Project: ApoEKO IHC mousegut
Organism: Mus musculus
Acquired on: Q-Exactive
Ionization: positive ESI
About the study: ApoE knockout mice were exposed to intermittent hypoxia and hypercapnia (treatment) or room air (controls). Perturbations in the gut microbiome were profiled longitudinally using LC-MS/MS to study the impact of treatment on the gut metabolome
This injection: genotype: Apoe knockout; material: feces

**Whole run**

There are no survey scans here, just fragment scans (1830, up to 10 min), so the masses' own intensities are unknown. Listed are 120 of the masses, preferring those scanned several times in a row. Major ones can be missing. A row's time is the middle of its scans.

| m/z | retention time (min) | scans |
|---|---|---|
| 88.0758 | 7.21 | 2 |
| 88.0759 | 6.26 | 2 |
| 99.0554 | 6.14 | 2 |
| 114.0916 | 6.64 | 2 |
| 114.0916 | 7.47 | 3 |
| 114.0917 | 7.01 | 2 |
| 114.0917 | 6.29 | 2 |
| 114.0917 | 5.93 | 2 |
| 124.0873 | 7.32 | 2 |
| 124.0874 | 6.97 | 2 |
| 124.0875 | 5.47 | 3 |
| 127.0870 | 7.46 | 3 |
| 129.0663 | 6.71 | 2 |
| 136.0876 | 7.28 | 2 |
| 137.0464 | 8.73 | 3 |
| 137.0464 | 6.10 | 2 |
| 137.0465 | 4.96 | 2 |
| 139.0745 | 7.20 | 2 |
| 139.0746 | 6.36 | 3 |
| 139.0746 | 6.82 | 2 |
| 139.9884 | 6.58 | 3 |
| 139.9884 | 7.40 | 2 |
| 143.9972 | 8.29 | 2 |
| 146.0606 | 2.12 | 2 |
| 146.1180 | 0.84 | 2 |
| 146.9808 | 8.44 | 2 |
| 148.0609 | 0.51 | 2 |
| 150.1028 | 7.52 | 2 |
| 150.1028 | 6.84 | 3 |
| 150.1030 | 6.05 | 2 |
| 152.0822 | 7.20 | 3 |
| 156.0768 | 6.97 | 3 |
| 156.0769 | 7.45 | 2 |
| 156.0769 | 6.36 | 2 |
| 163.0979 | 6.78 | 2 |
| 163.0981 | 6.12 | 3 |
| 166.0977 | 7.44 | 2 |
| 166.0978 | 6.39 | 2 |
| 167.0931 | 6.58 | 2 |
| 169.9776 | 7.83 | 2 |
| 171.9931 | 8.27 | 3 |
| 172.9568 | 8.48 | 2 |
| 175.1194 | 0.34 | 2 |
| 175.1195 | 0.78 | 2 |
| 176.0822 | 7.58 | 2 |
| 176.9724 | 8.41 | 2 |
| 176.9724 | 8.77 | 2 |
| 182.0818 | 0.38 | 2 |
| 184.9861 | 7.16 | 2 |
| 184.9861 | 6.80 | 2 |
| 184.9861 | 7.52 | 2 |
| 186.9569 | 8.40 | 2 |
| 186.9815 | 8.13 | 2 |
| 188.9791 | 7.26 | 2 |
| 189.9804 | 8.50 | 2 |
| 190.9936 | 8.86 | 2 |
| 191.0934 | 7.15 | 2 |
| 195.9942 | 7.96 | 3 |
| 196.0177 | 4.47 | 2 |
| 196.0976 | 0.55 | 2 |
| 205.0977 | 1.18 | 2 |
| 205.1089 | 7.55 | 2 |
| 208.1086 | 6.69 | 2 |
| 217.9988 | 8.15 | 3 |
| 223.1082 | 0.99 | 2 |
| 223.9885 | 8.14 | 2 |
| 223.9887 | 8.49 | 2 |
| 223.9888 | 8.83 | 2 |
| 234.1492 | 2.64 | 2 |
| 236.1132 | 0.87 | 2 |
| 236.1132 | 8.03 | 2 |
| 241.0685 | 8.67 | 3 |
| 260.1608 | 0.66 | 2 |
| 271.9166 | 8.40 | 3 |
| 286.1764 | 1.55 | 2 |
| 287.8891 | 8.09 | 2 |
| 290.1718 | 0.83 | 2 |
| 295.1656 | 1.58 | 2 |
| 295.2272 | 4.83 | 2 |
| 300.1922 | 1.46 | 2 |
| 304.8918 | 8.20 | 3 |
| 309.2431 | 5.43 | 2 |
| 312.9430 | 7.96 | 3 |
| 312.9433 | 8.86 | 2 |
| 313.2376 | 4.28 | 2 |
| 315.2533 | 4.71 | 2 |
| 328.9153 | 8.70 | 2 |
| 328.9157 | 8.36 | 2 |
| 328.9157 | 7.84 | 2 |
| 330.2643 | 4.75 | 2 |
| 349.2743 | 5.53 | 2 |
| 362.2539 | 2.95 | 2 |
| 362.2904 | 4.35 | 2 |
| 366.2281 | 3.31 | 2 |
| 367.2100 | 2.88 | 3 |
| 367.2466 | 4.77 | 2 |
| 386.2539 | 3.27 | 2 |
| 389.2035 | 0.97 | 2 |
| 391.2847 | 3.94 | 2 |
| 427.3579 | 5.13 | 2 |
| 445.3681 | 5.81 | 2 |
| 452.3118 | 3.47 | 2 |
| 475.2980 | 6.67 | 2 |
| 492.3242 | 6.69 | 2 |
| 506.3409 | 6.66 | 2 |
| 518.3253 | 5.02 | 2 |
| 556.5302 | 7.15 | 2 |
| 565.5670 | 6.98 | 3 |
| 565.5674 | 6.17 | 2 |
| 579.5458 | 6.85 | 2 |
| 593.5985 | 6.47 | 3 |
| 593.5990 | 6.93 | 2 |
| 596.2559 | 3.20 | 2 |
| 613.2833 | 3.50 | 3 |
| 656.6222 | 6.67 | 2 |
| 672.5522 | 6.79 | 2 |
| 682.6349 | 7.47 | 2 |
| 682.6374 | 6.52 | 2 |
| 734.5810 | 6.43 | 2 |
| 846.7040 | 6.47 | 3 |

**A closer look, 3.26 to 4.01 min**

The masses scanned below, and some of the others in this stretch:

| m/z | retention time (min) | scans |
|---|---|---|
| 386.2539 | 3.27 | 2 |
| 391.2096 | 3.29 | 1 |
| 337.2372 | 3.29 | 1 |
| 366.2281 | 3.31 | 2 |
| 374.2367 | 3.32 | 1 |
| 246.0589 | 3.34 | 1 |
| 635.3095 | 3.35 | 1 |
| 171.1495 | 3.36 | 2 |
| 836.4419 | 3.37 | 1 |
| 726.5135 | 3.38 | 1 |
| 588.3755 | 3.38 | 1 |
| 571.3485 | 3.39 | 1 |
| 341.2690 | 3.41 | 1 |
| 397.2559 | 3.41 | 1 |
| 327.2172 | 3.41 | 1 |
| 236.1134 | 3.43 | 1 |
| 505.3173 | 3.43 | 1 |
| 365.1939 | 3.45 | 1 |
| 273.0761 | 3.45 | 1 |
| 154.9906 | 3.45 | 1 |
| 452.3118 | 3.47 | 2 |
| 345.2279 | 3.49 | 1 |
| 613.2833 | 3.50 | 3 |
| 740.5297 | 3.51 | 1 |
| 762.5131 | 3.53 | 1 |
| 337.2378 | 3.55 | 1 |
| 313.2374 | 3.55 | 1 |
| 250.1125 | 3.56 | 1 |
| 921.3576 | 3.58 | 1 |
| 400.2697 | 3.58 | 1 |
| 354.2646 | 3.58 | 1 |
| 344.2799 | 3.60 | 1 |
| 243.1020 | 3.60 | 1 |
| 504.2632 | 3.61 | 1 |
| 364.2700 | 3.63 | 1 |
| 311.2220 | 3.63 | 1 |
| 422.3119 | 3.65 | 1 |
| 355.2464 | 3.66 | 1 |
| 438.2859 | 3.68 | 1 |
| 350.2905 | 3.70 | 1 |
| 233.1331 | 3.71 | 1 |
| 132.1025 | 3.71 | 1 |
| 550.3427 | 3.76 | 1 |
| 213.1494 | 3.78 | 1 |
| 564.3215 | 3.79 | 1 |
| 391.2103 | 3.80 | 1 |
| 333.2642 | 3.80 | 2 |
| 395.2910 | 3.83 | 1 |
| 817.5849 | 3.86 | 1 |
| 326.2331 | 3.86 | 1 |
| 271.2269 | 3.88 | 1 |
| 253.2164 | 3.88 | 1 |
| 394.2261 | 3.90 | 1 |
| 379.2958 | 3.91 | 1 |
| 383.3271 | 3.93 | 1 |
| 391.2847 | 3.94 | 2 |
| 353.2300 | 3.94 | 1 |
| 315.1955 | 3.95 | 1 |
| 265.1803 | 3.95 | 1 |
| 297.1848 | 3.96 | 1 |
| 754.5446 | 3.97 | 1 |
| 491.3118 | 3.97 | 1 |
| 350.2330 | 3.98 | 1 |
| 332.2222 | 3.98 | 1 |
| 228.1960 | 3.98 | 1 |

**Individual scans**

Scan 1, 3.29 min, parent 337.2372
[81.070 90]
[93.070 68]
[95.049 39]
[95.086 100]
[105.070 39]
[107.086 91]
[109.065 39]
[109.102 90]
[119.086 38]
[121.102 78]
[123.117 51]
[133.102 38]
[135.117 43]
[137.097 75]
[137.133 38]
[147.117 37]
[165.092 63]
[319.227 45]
Mass differences fit H2O to 319.227. Low-mass fragments fit 165.092 C10H13O2+, 147.117 C11H15+, 137.133 C10H17+, 137.097 C9H13O+, 135.117 C10H15+, 133.102 C10H13+, 123.117 C9H15+, 121.102 C9H13+, 119.086 C9H11+, 109.102 C8H13+, 109.065 C7H9O+, 107.086 C8H11+, 105.070 C8H9+, 95.086 C7H11+, 95.049 C6H7O+, 93.070 C7H9+, 81.070 C6H9+. Formula: undetermined. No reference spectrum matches.

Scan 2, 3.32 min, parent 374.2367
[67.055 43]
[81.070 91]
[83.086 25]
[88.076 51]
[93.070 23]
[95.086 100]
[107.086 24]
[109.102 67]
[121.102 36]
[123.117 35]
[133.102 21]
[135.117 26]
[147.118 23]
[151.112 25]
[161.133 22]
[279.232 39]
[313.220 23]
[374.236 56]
Tentative formulas, best first: C19H36NO4S+ 0.90. The first would be C19H35NO4S as [M+H]+. Under C19H36NO4S+: peaks explained: 313.220 C18H33O2S+, 279.232 C18H31O2+, 161.133 C12H17+, 151.112 C10H15O+, 147.118 C11H15+, 135.117 C10H15+, 133.102 C10H13+, 123.117 C9H15+, 121.102 C9H13+, 109.102 C8H13+, 107.086 C8H11+, 95.086 C7H11+, 93.070 C7H9+, 88.076 C4H10NO+, 83.086 C6H11+, 81.070 C6H9+, 67.055 C5H7+. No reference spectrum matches.

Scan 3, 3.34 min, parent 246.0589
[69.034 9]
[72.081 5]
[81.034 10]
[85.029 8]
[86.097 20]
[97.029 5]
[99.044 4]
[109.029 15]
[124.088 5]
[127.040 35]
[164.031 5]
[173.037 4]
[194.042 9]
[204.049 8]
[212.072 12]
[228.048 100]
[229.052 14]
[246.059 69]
Ion C13H12NO2S+, likely [M+H]+ of C13H11NO2S; structure open. A better scan would help confirm this.
Annotated peaks:
69.034: C4H5O+
81.034: C5H5O+
85.029: C4H5O2+
97.029: C5H5O2+
99.044: C5H7O2+
109.029: C6H5O2+
204.049: C11H10NOS+ (C2H2O lost)
212.072: C13H10NO2+ (H2S lost)
228.048: C13H10NOS+ (H2O lost)
246.059: precursor

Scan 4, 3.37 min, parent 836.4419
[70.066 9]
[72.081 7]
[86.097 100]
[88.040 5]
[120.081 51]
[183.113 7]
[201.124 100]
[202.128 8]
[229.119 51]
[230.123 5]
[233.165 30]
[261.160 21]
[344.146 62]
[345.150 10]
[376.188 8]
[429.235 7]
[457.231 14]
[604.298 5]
Ion C39H62N7O13+, likely [M+H]+ of C39H61N7O13; structure open. Likely class: Polypeptides.
Annotated peaks:
70.066: C4H8N+
72.081: C4H10N+
86.097: C5H12N+
88.040: C3H6NO2+
120.081: C8H10N+
183.113: C9H15N2O2+
201.124: C9H17N2O3+
229.119: C10H17N2O4+
233.165: C14H21N2O+
261.160: C15H21N2O2+
344.146: C14H22N3O7+
376.188: C19H26N3O5+

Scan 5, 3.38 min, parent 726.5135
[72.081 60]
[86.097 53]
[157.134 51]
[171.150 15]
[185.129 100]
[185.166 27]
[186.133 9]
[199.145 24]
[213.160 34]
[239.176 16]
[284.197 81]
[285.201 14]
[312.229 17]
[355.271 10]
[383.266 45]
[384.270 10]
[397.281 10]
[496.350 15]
Ion C36H68N7O8+, likely [M+H]+ of C36H67N7O8; structure open.
Annotated peaks:
72.081: C4H10N+
86.097: C5H12N+
157.134: C8H17N2O+
171.150: C9H19N2O+
185.129: C9H17N2O2+
185.166: C10H21N2O+
199.145: C10H19N2O2+
213.160: C11H21N2O2+
239.176: C13H23N2O2+
284.197: C14H26N3O3+
312.229: C16H30N3O3+
355.271: C18H35N4O3+
496.350: C25H46N5O5+

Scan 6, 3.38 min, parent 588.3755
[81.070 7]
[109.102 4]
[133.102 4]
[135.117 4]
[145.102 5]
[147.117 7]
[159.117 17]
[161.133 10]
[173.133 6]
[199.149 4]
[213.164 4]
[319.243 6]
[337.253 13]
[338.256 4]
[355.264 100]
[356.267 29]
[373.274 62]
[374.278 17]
Ion C30H54NO10+, likely [M+NH4]+ of C30H50O10; structure open. Some main peaks are unassigned, so the spectrum may be mixed.

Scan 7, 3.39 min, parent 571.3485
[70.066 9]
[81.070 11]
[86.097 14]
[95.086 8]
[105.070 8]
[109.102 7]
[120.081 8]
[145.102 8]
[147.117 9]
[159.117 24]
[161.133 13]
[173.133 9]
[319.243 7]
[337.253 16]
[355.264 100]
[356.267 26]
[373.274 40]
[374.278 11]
Appears at about the same time as scan 6, and together they fit one molecule, C30H50O10, as [M+NH4]+ there and [M+H]+ here. From this scan alone: Low-mass fragments fit 173.133 C13H17+, 161.133 C12H17+, 159.117 C12H15+, 147.117 C11H15+, 145.102 C11H13+, 120.081 C8H10N+, 109.102 C8H13+, 105.070 C8H9+, 95.086 C7H11+, 86.097 C5H12N+, 81.070 C6H9+, 70.066 C4H8N+. Formula: undetermined. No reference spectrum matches.

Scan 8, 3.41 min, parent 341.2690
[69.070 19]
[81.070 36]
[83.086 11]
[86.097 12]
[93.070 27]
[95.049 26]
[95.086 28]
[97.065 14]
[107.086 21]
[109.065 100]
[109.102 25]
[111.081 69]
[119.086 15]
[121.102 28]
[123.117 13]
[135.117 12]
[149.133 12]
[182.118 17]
Low-mass fragments fit 149.133 C11H17+, 135.117 C10H15+, 123.117 C9H15+, 121.102 C9H13+, 119.086 C9H11+, 111.081 C7H11O+, 109.102 C8H13+, 109.065 C7H9O+, 107.086 C8H11+, 97.065 C6H9O+, 95.086 C7H11+, 95.049 C6H7O+, 93.070 C7H9+, 86.097 C5H12N+, 83.086 C6H11+, 81.070 C6H9+, 69.070 C5H9+. Formula: undetermined. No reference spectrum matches.

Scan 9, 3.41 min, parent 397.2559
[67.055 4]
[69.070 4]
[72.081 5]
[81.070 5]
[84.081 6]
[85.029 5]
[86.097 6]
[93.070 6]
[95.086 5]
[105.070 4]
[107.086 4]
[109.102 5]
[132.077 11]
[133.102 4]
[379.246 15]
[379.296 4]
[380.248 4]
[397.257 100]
Mass differences fit H2O to 379.246. Low-mass fragments fit 133.102 C10H13+, 109.102 C8H13+, 107.086 C8H11+, 105.070 C8H9+, 95.086 C7H11+, 93.070 C7H9+, 86.097 C5H12N+, 85.029 C4H5O2+, 84.081 C5H10N+, 81.070 C6H9+, 72.081 C4H10N+, 69.070 C5H9+, 67.055 C5H7+. Formula: undetermined. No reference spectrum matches.

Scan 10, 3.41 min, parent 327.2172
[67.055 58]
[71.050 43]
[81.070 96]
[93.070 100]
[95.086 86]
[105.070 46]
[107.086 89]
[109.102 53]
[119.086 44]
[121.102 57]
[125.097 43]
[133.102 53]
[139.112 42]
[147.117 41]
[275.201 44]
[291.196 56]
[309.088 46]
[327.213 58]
Mass differences fit 2 H2O to 291.196. Low-mass fragments fit 147.117 C11H15+, 139.112 C9H15O+, 133.102 C10H13+, 125.097 C8H13O+, 121.102 C9H13+, 119.086 C9H11+, 109.102 C8H13+, 107.086 C8H11+, 105.070 C8H9+, 95.086 C7H11+, 93.070 C7H9+, 81.070 C6H9+, 71.050 C4H7O+, 67.055 C5H7+. Formula: undetermined. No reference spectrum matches.

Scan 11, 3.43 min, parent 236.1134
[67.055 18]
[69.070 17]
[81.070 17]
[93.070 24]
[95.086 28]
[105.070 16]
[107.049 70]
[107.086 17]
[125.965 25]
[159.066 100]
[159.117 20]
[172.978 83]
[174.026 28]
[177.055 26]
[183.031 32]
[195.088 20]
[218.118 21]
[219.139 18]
Ion formula probably C9H18NO6+. A better scan would help confirm this.

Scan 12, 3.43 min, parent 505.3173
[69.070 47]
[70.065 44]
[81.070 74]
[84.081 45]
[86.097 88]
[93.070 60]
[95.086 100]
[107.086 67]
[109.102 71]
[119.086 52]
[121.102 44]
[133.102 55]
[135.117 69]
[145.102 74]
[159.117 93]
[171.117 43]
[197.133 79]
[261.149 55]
Low-mass fragments fit 171.117 C13H15+, 159.117 C12H15+, 145.102 C11H13+, 135.117 C10H15+, 133.102 C10H13+, 121.102 C9H13+, 119.086 C9H11+, 109.102 C8H13+, 107.086 C8H11+, 95.086 C7H11+, 93.070 C7H9+, 86.097 C5H12N+, 84.081 C5H10N+, 81.070 C6H9+, 70.065 C4H8N+, 69.070 C5H9+. Formula: undetermined. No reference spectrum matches.

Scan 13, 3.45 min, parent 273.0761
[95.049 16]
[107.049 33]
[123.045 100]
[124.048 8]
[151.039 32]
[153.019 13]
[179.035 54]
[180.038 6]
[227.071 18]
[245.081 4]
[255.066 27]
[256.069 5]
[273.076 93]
Tentatively BIDD:ER0071, O=C1c2c(O)cc(O)cc2OCC1c1ccc(O)cc1 (C15H12O5, [M+H]+). Likely class: Isoflavonoids.
Candidates for C15H12O5 [M+H]+, with the chance of each:
BIDD:ER0071, O=C1c2c(O)cc(O)cc2OCC1c1ccc(O)cc1, p=0.53
6-Hydroxydihydrodaidzein, O=C1c2cc(O)c(O)cc2OCC1c1ccc(O)cc1, p=0.18
8-Hydroxydihydrodaidzein, O=C1c2ccc(O)c(O)c2OCC1c1ccc(O)cc1, p=0.05
7,8-dihydroxy-3-(4-hydroxyphenyl)-3,4-dihydrochromen-2-one, O=C1Oc2c(ccc(O)c2O)CC1c1ccc(O)cc1, p=0.04
something else, p=0.20
Annotated peaks:
95.049: C6H7O+
107.049: C7H7O+
123.045: C7H7O2+
151.039: C8H7O3+
153.019: C7H5O4+
179.035: C9H7O4+ (C6H6O lost)
227.071: C14H11O3+ (CH2O2 lost)
255.066: C15H11O4+ (H2O lost)
273.076: precursor

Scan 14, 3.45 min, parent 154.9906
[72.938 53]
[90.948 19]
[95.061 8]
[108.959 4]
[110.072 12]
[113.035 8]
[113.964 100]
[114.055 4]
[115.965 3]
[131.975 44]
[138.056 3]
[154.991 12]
Reads as inorganic or metal-containing ion.

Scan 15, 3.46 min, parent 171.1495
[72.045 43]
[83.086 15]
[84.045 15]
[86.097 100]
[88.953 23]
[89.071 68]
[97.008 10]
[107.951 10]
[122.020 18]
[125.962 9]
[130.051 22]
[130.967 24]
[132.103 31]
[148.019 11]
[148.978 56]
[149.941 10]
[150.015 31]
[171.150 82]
Ion C9H19N2O+, likely [M+H]+ of C9H18N2O; structure open. A better scan would help confirm this.
Annotated peaks:
72.045: C3H6NO+ (C6H13N lost)
83.086: C6H11+ (C3H8N2O lost)
84.045: C4H6NO+ (C5H13N lost)
86.097: C5H12N+ (C4H7NO lost)
89.071: C3H9N2O+ (C6H10 lost)
171.150: precursor

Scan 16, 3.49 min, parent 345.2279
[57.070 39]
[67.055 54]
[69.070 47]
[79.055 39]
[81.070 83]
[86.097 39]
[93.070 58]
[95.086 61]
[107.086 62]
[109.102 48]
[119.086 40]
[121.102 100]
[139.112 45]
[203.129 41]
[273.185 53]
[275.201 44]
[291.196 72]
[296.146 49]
Mass differences fit 3 H2O to 291.196. Low-mass fragments fit 139.112 C9H15O+, 121.102 C9H13+, 119.086 C9H11+, 109.102 C8H13+, 107.086 C8H11+, 95.086 C7H11+, 93.070 C7H9+, 86.097 C5H12N+, 81.070 C6H9+, 79.055 C6H7+, 69.070 C5H9+, 67.055 C5H7+, 57.070 C4H9+. Formula: undetermined. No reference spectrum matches.

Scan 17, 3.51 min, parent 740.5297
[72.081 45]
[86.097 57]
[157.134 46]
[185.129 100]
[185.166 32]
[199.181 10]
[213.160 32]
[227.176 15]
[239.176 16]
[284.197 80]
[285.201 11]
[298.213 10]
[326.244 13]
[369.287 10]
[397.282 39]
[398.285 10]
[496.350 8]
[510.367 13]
Ion C37H70N7O8+, likely [M+H]+ of C37H69N7O8; structure open. Likely class: Carboxylic acids and derivatives.
Annotated peaks:
72.081: C4H10N+
86.097: C5H12N+
157.134: C8H17N2O+
185.129: C9H17N2O2+
185.166: C10H21N2O+
199.181: C11H23N2O+
213.160: C11H21N2O2+
227.176: C12H23N2O2+
239.176: C13H23N2O2+
284.197: C14H26N3O3+
298.213: C15H28N3O3+
326.244: C17H32N3O3+
369.287: C19H37N4O3+
496.350: C25H46N5O5+
510.367: C26H48N5O5+

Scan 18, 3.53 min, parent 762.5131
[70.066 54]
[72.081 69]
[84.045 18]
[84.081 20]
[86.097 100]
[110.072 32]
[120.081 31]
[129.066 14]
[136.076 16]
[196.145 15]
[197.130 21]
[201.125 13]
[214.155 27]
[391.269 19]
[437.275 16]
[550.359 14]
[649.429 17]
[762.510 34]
Comes out with scan 17, and the two masses fit one molecule, C37H69N7O8, as [M+H]+ there and [M+Na]+ here. That would make the ion C37H69N7NaO8+.
Annotated peaks:
70.066: C4H8N+
72.081: C4H10N+
84.045: C4H6NO+
84.081: C5H10N+
86.097: C5H12N+
110.072: C5H8N3+
120.081: C8H10N+
129.066: C5H9N2O2+
136.076: C8H10NO+
196.145: C10H18N3O+
197.130: C10H17N2O2+
201.125: C9H17N2O3+
214.155: C10H20N3O2+
762.510: precursor

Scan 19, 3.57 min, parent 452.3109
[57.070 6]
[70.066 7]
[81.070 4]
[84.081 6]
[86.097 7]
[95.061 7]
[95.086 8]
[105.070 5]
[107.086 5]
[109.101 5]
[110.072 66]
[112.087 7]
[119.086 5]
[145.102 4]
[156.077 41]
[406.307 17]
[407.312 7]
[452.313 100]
Ion formula probably C24H42N3O5+.
Candidates for C24H41N3O5 [M+H]+, with the chance of each:
O=C(O)CCCCCCCCCCCCCCCCC(=O)NC(Cc1cnc[nH]1)C(=O)O (in silico), p=0.21
something else, p=0.79
Annotated peaks:
57.070: C4H9+
70.066: C4H8N+
81.070: C6H9+
84.081: C5H10N+
86.097: C5H12N+
95.061: C5H7N2+
95.086: C7H11+
105.070: C8H9+
107.086: C8H11+
109.101: C8H13+
110.072: C5H8N3+
112.087: C5H10N3+
119.086: C9H11+
145.102: C11H13+
156.077: C6H10N3O2+
406.307: C23H40N3O3+ (CH2O2 lost)
452.313: precursor

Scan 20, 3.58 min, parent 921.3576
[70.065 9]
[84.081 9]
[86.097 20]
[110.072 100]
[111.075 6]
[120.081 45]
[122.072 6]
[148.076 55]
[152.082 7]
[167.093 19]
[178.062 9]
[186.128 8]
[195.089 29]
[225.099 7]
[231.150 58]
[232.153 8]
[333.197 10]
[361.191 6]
Ion formula probably C42H53N10O12S+. Likely class: Carboxylic acids and derivatives.
Annotated peaks:
70.065: C4H8N+
84.081: C5H10N+
86.097: C5H12N+
110.072: C5H8N3+
120.081: C8H10N+
122.072: C6H8N3+
148.076: C9H10NO+
152.082: C7H10N3O+
167.093: C7H11N4O+
186.128: C13H16N+
231.150: C14H19N2O+

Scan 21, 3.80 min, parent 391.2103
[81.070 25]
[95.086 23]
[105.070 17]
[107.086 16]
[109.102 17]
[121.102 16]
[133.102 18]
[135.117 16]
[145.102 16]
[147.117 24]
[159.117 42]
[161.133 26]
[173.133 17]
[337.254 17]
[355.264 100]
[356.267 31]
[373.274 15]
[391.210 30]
Ion formula probably C20H32NaO6+. A better scan would help confirm this.
Annotated peaks:
81.070: C6H9+
95.086: C7H11+
105.070: C8H9+
107.086: C8H11+
109.102: C8H13+
121.102: C9H13+
133.102: C10H13+
135.117: C10H15+
145.102: C11H13+
147.117: C11H15+
159.117: C12H15+
161.133: C12H17+
173.133: C13H17+
391.210: precursor

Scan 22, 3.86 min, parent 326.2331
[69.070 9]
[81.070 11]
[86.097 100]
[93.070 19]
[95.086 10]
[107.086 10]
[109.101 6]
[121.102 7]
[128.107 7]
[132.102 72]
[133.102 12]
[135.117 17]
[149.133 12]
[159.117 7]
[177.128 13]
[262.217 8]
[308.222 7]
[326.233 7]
Ion C18H32NO4+, likely [M+H]+ of C18H31NO4; structure open. Likely class: Carboxylic acids and derivatives.
Candidates for C18H31NO4 [M+H]+, with the chance of each:
N-<9,10-dihydrojasmonoyl>-(S)-isoleucine, CCCCCC1C(=O)CCC1CC(=O)NC(C(=O)O)C(C)CC, p=0.21
something else, p=0.79
Annotated peaks:
69.070: C5H9+
81.070: C6H9+
86.097: C5H12N+
93.070: C7H9+
95.086: C7H11+
107.086: C8H11+
109.101: C8H13+
121.102: C9H13+
128.107: C7H14NO+
132.102: C6H14NO2+
133.102: C10H13+
135.117: C10H15+
149.133: C11H17+
159.117: C12H15+
177.128: C12H17O+
262.217: C17H28NO+ (CH2O2 + H2O lost)
308.222: C18H30NO3+ (H2O lost)
326.233: precursor

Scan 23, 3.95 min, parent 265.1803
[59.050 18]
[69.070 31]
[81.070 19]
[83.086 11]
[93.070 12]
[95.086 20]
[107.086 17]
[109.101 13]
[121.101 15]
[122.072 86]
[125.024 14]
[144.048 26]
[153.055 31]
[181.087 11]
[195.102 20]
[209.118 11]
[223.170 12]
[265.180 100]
Ion C16H25O3+, likely [M+H]+ of C16H24O3; structure open.
Candidates for C16H24O3 [M+H]+, with the chance of each:
4-hydroxy-6-undec-10-enylpyran-2-one, C=CCCCCCCCCCc1cc(O)cc(=O)o1, p=0.15
C=CCCCCCCCCc1cc(OC)cc(=O)o1 (in silico), p=0.13
something else, p=0.72
Annotated peaks:
59.050: C3H7O+
69.070: C5H9+
81.070: C6H9+
83.086: C6H11+
93.070: C7H9+
95.086: C7H11+
107.086: C8H11+
109.101: C8H13+
121.101: C9H13+
125.024: C6H5O3+
153.055: C8H9O3+
181.087: C10H13O3+ (C6H12 lost)
195.102: C11H15O3+ (C5H10 lost)
209.118: C12H17O3+ (C4H8 lost)
223.170: C14H23O2+ (C2H2O lost)
265.180: precursor

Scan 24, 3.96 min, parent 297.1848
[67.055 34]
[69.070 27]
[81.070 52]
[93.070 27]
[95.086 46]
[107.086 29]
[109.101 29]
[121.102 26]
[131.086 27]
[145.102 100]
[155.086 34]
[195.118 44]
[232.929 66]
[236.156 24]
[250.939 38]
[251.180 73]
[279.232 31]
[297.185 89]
Mass differences fit CH2O2 to 251.180. Low-mass fragments fit 155.086 C12H11+, 145.102 C11H13+, 131.086 C10H11+, 121.102 C9H13+, 109.101 C8H13+, 107.086 C8H11+, 95.086 C7H11+, 93.070 C7H9+, 81.070 C6H9+, 69.070 C5H9+, 67.055 C5H7+. Formula: undetermined. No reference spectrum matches.

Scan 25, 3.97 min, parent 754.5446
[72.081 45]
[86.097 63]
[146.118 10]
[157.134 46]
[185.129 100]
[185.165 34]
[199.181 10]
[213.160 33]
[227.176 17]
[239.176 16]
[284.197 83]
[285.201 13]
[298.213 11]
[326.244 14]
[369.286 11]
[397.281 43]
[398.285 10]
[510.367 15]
Ion C38H72N7O8+, likely [M+H]+ of C38H71N7O8; structure open.
Annotated peaks:
72.081: C4H10N+
86.097: C5H12N+
146.118: C7H16NO2+
157.134: C8H17N2O+
185.129: C9H17N2O2+
185.165: C10H21N2O+
199.181: C11H23N2O+
213.160: C11H21N2O2+
227.176: C12H23N2O2+
239.176: C13H23N2O2+
284.197: C14H26N3O3+
298.213: C15H28N3O3+
326.244: C17H32N3O3+
369.286: C19H37N4O3+
510.367: C26H48N5O5+

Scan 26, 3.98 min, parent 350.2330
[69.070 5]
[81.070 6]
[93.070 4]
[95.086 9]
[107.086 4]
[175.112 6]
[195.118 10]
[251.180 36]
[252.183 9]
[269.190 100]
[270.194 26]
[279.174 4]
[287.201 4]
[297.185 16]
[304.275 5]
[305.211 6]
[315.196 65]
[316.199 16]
[M+NH4]+ of C20H28O4; a weak lead is CC(C)(O)c1ccc2c(c1)C(O)CC1C(C)(C(=O)O)CCCC21C or something close to it.
Candidates for C20H28O4 [M+NH4]+, with the chance of each:
CC(C)(O)c1ccc2c(c1)C(O)CC1C(C)(C(=O)O)CCCC21C, p=0.28
CC(CO)c1ccc2c(c1)C(O)CC1C(C)(C(=O)O)CCCC21C, p=0.12
1beta,7beta-Dihydroxydehydroabietic acid, CC(C)c1ccc2c(c1)C(O)CC1C(C)(C(=O)O)CCC(O)C21C, p=0.05
CC(C)(O)c1ccc2c(c1)CCC1C(C)(C(=O)O)CCC(O)C21C, p=0.03
CC(O)(CO)c1ccc2c(c1)CCC1C(C)(C(=O)O)CCCC21C, p=0.03
something else, p=0.49
Annotated peaks:
69.070: C5H9+
81.070: C6H9+
93.070: C7H9+
95.086: C7H11+
107.086: C8H11+
175.112: C12H15O+
251.180: C19H23+
269.190: C19H25O+
279.174: C20H23O+
287.201: C19H27O2+ (CH5NO2 lost)
297.185: C20H25O2+ (2 H2O + NH3 lost)
305.211: C19H29O3+ (CH3NO lost)
315.196: C20H27O3+ (H2O + NH3 lost)

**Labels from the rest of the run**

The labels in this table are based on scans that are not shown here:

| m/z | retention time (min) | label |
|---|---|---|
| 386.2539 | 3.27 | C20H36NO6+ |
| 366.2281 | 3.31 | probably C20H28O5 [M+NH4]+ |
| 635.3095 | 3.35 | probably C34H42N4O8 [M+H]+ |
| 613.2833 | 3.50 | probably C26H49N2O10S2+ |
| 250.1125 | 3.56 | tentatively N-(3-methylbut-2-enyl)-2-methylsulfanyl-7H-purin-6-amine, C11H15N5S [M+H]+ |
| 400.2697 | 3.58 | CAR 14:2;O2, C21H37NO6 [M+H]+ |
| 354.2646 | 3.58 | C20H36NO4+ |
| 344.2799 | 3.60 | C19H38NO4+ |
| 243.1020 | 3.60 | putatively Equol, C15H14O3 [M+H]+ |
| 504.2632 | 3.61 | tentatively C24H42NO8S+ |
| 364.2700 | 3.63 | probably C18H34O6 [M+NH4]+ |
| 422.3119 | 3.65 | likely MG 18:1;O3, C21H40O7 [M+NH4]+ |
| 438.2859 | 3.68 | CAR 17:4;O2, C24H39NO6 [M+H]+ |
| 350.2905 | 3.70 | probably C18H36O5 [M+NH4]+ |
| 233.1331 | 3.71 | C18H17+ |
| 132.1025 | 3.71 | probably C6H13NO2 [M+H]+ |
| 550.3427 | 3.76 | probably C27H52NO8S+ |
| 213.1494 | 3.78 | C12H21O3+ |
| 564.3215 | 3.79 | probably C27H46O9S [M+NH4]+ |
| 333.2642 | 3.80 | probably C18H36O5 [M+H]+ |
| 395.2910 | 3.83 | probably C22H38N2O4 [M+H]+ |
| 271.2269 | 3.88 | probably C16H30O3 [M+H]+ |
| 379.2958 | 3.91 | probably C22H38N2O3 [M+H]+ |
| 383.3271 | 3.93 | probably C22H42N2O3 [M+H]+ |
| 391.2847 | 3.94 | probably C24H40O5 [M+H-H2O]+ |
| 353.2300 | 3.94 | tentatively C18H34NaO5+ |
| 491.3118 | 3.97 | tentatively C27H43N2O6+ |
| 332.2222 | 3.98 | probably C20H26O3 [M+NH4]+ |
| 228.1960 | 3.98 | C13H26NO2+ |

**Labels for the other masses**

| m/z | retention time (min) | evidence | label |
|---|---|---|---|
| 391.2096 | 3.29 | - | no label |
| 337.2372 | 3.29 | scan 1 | no label |
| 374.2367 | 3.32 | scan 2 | no label |
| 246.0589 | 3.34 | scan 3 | probably C13H11NO2S [M+H]+ |
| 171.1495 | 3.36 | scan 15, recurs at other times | probably C9H18N2O [M+H]+ (perhaps background, or a peak's tail) |
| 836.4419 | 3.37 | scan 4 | probably C39H61N7O13 [M+H]+ |
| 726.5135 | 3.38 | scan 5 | probably C36H67N7O8 [M+H]+ |
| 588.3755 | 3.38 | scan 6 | probably C30H50O10 [M+NH4]+ (the spectrum may be mixed) |
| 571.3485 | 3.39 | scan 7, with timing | probably [M+H]+ of the molecule that gives 588.3755 (C30H50O10) |
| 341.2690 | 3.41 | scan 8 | no label |
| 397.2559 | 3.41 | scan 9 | no label |
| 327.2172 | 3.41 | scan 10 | no label |
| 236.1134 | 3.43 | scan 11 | tentatively C9H18NO6+ |
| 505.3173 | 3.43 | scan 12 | no label |
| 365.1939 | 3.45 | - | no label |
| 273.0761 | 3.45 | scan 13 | tentatively BIDD:ER0071, C15H12O5 [M+H]+ |
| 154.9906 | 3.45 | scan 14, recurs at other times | probably an inorganic or metal-containing ion (perhaps background, or a peak's tail) |
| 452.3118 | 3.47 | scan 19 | tentatively C24H42N3O5+ |
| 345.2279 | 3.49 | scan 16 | no label |
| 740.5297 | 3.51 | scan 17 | probably C37H69N7O8 [M+H]+ |
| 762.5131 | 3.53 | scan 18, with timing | probably [M+Na]+ of the molecule that gives 740.5297 (C37H69N7O8) |
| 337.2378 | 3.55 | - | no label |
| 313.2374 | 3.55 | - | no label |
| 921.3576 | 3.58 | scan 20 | tentatively C42H53N10O12S+ |
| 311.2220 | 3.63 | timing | probably [M+H-2H2O]+ of the molecule that gives 364.2700 (C18H34O6) |
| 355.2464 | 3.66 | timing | probably [M+Na]+ of the molecule that gives 350.2905 (C18H36O5) |
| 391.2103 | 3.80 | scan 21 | tentatively C20H32NaO6+ |
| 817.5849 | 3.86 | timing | probably [2M+H]+ of the molecule that gives 391.2847 (C24H40O5) |
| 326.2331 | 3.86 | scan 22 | probably C18H31NO4 [M+H]+ |
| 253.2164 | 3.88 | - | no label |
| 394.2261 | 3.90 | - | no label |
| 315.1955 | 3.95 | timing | probably [M+H-H2O]+ of the molecule that gives 350.2330 (C20H28O4) |
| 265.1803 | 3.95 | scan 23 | probably C16H24O3 [M+H]+ |
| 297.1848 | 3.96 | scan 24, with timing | probably [M+H-2H2O]+ of the molecule that gives 350.2330 (C20H28O4) |
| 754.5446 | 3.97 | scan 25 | probably C38H71N7O8 [M+H]+ |
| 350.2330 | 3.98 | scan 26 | tentatively CC(C)(O)c1ccc2c(c1)C(O)CC1C(C)(C(=O)O)CCCC21C or an isomer, C20H28O4 [M+NH4]+ |

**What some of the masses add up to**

- At 3.38 min, 2 masses probably come from one molecule, C30H50O10: 588.3755 [M+NH4]+ and 571.3485 [M+H]+.
- At 3.51 min, 2 masses probably come from one molecule, C37H69N7O8: 740.5297 [M+H]+ and 762.5131 [M+Na]+.
- At 3.63 min, 2 masses probably come from one molecule, C18H34O6: 364.2700 [M+NH4]+ and 311.2220 [M+H-2H2O]+.
- At 3.70 min, 2 masses probably come from one molecule, C18H36O5: 350.2905 [M+NH4]+ and 355.2464 [M+Na]+.
- At 3.94 min, 2 masses probably come from one molecule, C24H40O5: 391.2847 [M+H-H2O]+ and 817.5849 [2M+H]+.
- At 3.98 min, 3 masses probably come from one molecule, tentatively CC(C)(O)c1ccc2c(c1)C(O)CC1C(C)(C(=O)O)CCCC21C or an isomer (C20H28O4): 350.2330 [M+NH4]+, 315.1955 [M+H-H2O]+ and 297.1848 [M+H-2H2O]+.